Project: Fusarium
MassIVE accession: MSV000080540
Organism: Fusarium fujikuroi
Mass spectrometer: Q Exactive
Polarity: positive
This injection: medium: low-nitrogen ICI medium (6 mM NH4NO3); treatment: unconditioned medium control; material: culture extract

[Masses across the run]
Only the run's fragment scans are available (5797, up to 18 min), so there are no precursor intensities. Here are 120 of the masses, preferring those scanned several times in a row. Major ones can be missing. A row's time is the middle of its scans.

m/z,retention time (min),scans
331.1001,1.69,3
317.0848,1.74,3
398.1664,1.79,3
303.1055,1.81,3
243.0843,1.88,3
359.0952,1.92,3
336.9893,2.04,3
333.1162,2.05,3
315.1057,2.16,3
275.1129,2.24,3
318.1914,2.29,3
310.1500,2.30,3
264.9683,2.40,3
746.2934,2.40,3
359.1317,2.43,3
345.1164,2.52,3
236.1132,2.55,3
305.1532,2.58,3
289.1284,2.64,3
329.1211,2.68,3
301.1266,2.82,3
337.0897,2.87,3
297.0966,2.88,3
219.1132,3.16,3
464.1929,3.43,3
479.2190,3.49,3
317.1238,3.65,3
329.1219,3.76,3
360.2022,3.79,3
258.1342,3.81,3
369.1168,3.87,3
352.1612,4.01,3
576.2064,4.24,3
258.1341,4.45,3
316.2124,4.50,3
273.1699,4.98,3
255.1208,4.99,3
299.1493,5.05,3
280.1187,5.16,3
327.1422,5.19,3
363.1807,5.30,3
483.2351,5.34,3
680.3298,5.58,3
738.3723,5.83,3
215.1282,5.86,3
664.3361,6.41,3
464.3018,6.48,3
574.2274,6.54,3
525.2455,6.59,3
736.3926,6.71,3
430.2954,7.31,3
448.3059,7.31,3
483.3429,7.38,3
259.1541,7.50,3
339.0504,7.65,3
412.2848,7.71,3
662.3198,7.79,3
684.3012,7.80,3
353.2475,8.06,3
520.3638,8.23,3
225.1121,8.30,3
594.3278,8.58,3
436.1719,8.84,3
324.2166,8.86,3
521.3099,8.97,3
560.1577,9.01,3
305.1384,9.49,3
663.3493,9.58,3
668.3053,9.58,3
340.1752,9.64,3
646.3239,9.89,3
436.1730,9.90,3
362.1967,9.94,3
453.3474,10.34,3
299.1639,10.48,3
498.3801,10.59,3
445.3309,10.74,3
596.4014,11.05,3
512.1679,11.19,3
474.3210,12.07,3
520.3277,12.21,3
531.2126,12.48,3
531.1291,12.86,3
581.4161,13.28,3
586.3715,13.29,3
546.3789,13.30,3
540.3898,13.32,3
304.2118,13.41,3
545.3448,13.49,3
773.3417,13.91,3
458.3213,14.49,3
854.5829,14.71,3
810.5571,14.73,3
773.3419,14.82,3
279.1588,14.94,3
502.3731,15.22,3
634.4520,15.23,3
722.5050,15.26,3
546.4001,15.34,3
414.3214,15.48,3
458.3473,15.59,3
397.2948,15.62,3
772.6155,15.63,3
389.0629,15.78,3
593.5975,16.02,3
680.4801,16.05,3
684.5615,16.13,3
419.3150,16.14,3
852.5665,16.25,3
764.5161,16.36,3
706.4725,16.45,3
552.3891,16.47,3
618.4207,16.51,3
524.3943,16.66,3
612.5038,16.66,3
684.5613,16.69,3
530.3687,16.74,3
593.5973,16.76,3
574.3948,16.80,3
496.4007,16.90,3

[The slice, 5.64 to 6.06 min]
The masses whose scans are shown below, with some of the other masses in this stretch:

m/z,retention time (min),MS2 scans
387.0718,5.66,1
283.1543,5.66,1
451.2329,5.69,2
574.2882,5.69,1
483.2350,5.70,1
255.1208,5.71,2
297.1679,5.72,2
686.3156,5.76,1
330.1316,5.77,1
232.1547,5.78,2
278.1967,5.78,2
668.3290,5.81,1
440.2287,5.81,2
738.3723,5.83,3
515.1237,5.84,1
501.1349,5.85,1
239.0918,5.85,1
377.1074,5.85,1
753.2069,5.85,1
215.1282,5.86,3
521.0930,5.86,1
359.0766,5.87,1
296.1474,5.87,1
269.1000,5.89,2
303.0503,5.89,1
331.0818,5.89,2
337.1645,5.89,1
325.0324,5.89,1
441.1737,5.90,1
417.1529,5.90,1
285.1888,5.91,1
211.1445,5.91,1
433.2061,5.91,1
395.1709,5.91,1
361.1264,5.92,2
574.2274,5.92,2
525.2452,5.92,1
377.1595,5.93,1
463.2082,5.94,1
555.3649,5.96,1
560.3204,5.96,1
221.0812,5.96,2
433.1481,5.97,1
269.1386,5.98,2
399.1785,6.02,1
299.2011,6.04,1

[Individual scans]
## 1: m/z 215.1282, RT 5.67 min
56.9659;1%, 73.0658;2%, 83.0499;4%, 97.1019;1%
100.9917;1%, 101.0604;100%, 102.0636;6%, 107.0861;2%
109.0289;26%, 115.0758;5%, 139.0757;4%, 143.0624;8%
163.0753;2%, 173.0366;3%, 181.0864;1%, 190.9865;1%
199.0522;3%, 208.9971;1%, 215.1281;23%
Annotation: Ion formula probably C11H19O4+. Another ion of the same compound would help confirm this.
Annotated peaks: m/z 83.0499 C5H7O+; m/z 101.0604 C5H9O2+; m/z 109.0289 C6H5O2+; m/z 115.0758 C6H11O2+; m/z 215.1281 precursor

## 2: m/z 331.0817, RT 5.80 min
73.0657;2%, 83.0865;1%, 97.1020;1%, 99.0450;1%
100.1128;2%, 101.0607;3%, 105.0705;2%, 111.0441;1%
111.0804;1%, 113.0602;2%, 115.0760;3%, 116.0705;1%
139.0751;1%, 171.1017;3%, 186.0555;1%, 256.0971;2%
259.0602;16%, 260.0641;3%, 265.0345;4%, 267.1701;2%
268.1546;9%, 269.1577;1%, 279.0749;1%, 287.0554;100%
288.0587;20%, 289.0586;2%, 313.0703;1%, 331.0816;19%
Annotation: The ion is best explained as C17H15O7+.
Annotated peaks: m/z 259.0602 C14H11O5+ (C3H4O2 lost); m/z 287.0554 C15H11O6+ (C2H4O lost); m/z 331.0816 precursor

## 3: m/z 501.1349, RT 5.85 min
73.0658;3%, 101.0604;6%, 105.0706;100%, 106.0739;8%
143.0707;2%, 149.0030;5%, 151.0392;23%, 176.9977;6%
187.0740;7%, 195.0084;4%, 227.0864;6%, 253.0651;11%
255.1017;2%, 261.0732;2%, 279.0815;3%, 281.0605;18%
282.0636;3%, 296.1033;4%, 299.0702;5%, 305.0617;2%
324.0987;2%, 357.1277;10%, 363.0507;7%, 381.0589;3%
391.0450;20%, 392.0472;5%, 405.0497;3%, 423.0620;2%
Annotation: Low-mass fragments fit 105.0706 C8H9+, 101.0604 C5H9O2+.

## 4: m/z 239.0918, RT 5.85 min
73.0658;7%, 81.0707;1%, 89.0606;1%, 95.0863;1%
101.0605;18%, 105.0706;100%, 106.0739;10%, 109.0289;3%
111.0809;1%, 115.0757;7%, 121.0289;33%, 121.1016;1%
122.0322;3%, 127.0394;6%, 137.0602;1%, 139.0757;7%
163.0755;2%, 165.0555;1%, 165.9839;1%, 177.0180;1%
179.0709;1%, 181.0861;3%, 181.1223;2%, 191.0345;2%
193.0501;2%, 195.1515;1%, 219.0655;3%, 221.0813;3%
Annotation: Ion C12H15O5+, likely [M+H]+ of C12H14O5; structure open.
Annotated peaks: m/z 73.0658 C4H9O+; m/z 101.0605 C5H9O2+; m/z 105.0706 C8H9+; m/z 115.0757 C6H11O2+; m/z 121.0289 C7H5O2+; m/z 127.0394 C6H7O3+; m/z 139.0757 C8H11O2+

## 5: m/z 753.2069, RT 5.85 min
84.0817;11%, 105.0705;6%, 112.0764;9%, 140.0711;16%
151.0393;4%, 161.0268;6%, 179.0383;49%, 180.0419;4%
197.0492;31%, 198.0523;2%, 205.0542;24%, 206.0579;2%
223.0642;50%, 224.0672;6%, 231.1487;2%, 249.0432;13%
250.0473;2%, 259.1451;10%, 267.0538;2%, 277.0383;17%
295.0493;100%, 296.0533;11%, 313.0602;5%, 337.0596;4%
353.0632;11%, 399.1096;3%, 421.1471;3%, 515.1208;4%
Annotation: Tentative formulas, best first: C24H42N4O21P+, score 0.14. Low-mass fragments fit 112.0764 C6H10NO+, 105.0705 C8H9+, 84.0817 C5H10N+.

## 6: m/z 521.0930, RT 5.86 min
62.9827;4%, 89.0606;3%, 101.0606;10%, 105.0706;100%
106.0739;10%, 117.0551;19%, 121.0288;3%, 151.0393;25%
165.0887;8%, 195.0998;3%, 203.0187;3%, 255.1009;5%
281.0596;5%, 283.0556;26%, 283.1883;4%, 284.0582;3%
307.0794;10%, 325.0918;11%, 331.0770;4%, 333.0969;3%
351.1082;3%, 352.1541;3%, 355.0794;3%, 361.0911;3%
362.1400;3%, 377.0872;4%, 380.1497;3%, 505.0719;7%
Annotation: Low-mass fragments fit 117.0551 C5H9O3+, 105.0706 C8H9+, 101.0606 C5H9O2+.

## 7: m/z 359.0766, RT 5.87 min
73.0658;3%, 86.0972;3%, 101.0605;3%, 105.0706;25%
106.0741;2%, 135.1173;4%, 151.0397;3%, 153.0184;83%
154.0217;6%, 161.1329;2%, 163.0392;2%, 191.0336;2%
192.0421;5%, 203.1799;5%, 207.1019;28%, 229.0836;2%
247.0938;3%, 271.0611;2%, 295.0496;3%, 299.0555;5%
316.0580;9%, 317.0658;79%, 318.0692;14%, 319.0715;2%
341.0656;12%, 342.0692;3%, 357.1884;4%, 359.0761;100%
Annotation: Ion formula probably C18H15O8+.
Annotated peaks: m/z 105.0706 C8H9+; m/z 153.0184 C7H5O4+; m/z 299.0555 C16H11O6+ (C2H4O2 lost); m/z 316.0580 C16H12O7+•; m/z 317.0658 C16H13O7+ (C2H2O lost); m/z 341.0656 C18H13O7+ (H2O lost); m/z 359.0761 precursor

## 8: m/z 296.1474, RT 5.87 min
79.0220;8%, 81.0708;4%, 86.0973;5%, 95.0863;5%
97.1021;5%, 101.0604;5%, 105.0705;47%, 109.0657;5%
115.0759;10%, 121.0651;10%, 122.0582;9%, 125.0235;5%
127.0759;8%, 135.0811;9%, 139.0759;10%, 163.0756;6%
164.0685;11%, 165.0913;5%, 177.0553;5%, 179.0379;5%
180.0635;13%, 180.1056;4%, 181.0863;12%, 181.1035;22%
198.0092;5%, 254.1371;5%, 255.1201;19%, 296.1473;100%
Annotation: Precursor loses C2H2O to 254.1371. Low-mass fragments fit 115.0759 C6H11O2+, 109.0657 C7H9O+, 105.0705 C8H9+, 101.0604 C5H9O2+, 97.1021 C7H13+, 95.0863 C7H11+, 86.0973 C5H12N+, 81.0708 C6H9+.

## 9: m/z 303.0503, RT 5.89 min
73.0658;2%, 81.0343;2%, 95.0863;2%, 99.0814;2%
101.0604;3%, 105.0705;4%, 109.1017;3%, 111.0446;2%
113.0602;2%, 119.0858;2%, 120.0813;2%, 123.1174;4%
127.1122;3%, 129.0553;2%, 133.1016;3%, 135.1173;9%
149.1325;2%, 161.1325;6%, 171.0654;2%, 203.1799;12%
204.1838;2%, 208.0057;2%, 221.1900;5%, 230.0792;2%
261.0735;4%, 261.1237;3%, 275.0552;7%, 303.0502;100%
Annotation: Low-mass fragments fit 129.0553 C6H9O3+, 101.0604 C5H9O2+, 99.0814 C6H11O+, 95.0863 C7H11+, 81.0343 C5H5O+, 73.0658 C4H9O+.

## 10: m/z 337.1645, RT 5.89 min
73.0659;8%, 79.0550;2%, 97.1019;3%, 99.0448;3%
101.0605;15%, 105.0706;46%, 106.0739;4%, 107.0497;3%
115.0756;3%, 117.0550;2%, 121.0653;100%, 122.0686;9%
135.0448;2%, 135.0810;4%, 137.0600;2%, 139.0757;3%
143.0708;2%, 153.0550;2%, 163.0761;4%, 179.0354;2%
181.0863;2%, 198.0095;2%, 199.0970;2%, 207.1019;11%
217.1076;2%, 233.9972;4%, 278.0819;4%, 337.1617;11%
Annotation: Ion C18H25O6+, likely [M+H]+ of C18H24O6; structure open.
Annotated peaks: m/z 73.0659 C4H9O+; m/z 101.0605 C5H9O2+; m/z 105.0706 C8H9+; m/z 121.0653 C8H9O+; m/z 135.0810 C9H11O+; m/z 163.0761 C10H11O2+; m/z 207.1019 C12H15O3+; m/z 337.1617 precursor

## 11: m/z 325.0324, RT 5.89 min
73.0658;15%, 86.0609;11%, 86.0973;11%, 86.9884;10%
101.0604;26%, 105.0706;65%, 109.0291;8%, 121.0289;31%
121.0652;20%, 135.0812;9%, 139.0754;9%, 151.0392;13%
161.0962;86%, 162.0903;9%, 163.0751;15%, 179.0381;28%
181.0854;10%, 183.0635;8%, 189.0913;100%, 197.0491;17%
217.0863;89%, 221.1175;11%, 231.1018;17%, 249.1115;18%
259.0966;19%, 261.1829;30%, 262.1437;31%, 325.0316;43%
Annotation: Low-mass fragments fit 109.0291 C6H5O2+, 105.0706 C8H9+, 101.0604 C5H9O2+, 86.0973 C5H12N+, 86.0609 C4H8NO+, 73.0658 C4H9O+.

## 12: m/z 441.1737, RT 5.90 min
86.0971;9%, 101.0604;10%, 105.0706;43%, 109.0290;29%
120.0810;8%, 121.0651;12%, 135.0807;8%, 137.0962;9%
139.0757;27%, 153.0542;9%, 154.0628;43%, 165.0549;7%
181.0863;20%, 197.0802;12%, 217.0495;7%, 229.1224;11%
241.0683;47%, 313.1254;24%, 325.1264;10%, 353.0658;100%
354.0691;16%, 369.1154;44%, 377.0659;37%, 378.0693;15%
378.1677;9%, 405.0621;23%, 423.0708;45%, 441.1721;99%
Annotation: Low-mass fragments fit 120.0810 C8H10N+, 109.0290 C6H5O2+, 105.0706 C8H9+, 101.0604 C5H9O2+, 86.0971 C5H12N+.

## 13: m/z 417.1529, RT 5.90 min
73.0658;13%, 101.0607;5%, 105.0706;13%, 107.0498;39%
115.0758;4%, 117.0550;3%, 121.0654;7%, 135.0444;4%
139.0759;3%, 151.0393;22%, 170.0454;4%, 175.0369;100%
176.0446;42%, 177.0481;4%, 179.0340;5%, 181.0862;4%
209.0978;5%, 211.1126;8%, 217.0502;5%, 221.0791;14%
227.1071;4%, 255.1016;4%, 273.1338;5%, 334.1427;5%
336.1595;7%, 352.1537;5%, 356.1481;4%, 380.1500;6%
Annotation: Tentative formulas, best first: C20H26NaO8+, score 0.11. Low-mass fragments fit 121.0654 C8H9O+, 107.0498 C7H7O+, 105.0706 C8H9+, 73.0658 C4H9O+.

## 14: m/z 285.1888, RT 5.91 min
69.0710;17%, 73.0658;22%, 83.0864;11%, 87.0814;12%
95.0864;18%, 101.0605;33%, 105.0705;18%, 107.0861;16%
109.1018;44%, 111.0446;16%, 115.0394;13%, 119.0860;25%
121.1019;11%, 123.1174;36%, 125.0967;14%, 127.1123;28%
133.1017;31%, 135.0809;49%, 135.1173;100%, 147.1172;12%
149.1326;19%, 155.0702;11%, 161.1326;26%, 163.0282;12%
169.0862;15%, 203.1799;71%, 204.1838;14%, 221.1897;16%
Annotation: Tentative formulas, best first: C16H29O2S+, score 0.14. Low-mass fragments fit 149.1326 C11H17+, 135.1173 C10H15+, 125.0967 C8H13O+, 123.1174 C9H15+, 121.1019 C9H13+, 109.1018 C8H13+, 107.0861 C8H11+, 101.0605 C5H9O2+, 95.0864 C7H11+, 87.0814 C5H11O+, 83.0864 C6H11+, 73.0658 C4H9O+, 69.0710 C5H9+.

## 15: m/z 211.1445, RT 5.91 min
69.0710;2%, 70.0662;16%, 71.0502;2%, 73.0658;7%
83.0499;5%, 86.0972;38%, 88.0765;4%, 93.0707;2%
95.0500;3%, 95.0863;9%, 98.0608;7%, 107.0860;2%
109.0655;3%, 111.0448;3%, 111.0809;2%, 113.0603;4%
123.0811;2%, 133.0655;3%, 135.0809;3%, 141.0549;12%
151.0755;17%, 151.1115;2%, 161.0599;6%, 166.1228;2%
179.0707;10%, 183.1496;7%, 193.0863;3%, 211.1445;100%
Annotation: Ion formula C11H19N2O2+; adduct and structure open. Likely class: Carboxylic acids and derivatives.
Annotated peaks: m/z 69.0710 C5H9+; m/z 70.0662 C4H8N+; m/z 71.0502 C4H7O+; m/z 73.0658 C4H9O+; m/z 83.0499 C5H7O+; m/z 86.0972 C5H12N+; m/z 88.0765 C4H10NO+; m/z 93.0707 C7H9+; m/z 95.0500 C6H7O+; m/z 95.0863 C7H11+; m/z 98.0608 C5H8NO+; m/z 107.0860 C8H11+; m/z 109.0655 C7H9O+; m/z 111.0448 C6H7O2+; m/z 111.0809 C7H11O+; m/z 113.0603 C6H9O2+ (C5H10N2 lost); m/z 123.0811 C8H11O+ (C3H8N2O lost); m/z 133.0655 C9H9O+; m/z 135.0809 C9H11O+ (C2H8N2O lost); m/z 151.0755 C9H11O2+ (C2H8N2 lost); m/z 151.1115 C10H15O+ (CH4N2O lost); m/z 166.1228 C10H16NO+ (CH3NO lost); m/z 183.1496 C10H19N2O+ (CO lost); m/z 211.1445 precursor

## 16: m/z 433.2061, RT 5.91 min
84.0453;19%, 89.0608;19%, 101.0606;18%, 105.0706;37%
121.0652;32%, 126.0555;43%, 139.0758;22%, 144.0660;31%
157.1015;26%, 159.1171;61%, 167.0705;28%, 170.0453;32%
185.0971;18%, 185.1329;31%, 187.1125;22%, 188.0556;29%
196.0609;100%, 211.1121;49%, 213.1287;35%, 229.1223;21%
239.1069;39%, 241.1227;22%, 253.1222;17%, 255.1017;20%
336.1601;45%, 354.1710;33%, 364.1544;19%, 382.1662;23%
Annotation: Probably not a sample metabolite as such: calcium adduct ion, CaC15H36N3O7Na+.

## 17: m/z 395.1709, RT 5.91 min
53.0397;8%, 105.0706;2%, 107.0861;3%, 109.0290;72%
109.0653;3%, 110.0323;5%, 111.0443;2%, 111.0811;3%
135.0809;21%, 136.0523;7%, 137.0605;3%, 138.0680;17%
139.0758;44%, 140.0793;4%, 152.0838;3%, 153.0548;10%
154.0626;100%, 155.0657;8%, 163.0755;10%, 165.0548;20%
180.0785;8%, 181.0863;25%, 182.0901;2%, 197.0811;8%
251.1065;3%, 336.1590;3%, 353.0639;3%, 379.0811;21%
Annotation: Tentative formulas, best first: C20H27O8+, score 0.56; C21H23N4O4+, score 0.36. The first would be C20H26O8 as [M+H]+. Assuming C20H27O8+: fragment formulas: 197.0811 C10H13O4+, 181.0863 C10H13O3+, 165.0548 C9H9O3+, 163.0755 C10H11O2+, 153.0548 C8H9O3+, 139.0758 C8H11O2+, 135.0809 C9H11O+, 109.0290 C6H5O2+, 53.0397 C4H5+.

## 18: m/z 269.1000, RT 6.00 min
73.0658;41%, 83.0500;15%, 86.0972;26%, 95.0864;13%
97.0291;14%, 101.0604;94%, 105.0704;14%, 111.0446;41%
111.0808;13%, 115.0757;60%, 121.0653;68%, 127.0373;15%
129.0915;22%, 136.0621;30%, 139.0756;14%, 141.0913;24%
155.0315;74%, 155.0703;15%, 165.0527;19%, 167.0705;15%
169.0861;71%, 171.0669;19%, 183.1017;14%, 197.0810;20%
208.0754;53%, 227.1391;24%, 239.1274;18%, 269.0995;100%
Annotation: Low-mass fragments fit 105.0704 C8H9+, 101.0604 C5H9O2+, 97.0291 C5H5O2+, 95.0864 C7H11+, 86.0972 C5H12N+, 83.0500 C5H7O+, 73.0658 C4H9O+. Possible markers: 86.0972 (leucine or isoleucine immonium).

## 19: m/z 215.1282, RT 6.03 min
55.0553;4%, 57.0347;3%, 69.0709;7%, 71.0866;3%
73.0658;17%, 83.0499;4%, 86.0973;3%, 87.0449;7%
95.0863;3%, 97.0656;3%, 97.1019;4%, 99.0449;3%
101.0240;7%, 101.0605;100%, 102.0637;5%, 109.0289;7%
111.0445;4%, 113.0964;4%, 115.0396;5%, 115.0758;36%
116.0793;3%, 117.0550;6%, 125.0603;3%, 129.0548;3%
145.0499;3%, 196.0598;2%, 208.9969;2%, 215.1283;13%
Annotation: Ion formula probably C11H19O4+.
Annotated peaks: m/z 55.0553 C4H7+; m/z 69.0709 C5H9+; m/z 73.0658 C4H9O+; m/z 83.0499 C5H7O+; m/z 87.0449 C4H7O2+; m/z 97.1019 C7H13+; m/z 101.0240 C4H5O3+; m/z 101.0605 C5H9O2+; m/z 109.0289 C6H5O2+; m/z 115.0396 C5H7O3+; m/z 115.0758 C6H11O2+; m/z 117.0550 C5H9O3+ (C6H10O lost); m/z 215.1283 precursor

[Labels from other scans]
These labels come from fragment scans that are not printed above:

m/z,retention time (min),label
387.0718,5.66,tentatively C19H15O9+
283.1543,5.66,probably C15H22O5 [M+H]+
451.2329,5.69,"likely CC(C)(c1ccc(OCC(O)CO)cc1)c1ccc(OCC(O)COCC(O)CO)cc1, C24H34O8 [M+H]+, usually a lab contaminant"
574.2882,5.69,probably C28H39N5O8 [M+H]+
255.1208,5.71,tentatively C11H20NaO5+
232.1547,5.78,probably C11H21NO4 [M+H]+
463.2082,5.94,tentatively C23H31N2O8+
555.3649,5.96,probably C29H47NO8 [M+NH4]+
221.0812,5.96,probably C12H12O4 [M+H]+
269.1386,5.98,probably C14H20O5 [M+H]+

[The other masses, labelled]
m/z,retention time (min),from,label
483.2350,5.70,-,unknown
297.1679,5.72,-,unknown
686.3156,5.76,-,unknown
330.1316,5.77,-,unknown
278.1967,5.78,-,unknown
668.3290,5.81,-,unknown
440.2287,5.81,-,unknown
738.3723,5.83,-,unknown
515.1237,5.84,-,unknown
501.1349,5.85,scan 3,unknown
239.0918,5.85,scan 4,probably C12H14O5 [M+H]+
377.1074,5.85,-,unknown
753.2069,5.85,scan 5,unknown
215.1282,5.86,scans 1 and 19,tentatively C11H19O4+
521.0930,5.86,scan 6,unknown
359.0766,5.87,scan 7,tentatively C18H15O8+
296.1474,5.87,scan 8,unknown
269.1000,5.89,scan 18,unknown
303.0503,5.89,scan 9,unknown
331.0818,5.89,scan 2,C17H15O7+
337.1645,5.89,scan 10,probably C18H24O6 [M+H]+
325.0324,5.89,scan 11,unknown
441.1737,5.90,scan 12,unknown
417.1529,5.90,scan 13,unknown
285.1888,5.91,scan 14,unknown
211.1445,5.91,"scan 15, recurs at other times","C11H19N2O2+ (perhaps background, or a peak's tail)"
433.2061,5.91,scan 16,probably a calcium adduct ion
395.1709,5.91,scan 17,unknown
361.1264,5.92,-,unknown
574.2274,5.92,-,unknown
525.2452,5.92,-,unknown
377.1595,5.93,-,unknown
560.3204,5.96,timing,probably [M+Na]+ of the molecule that gives 555.3649 (C29H47NO8)
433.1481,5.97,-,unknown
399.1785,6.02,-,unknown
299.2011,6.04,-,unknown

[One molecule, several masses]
- At 5.96 min, 2 masses probably come from one molecule, C29H47NO8: 555.3649 [M+NH4]+ and 560.3204 [M+Na]+.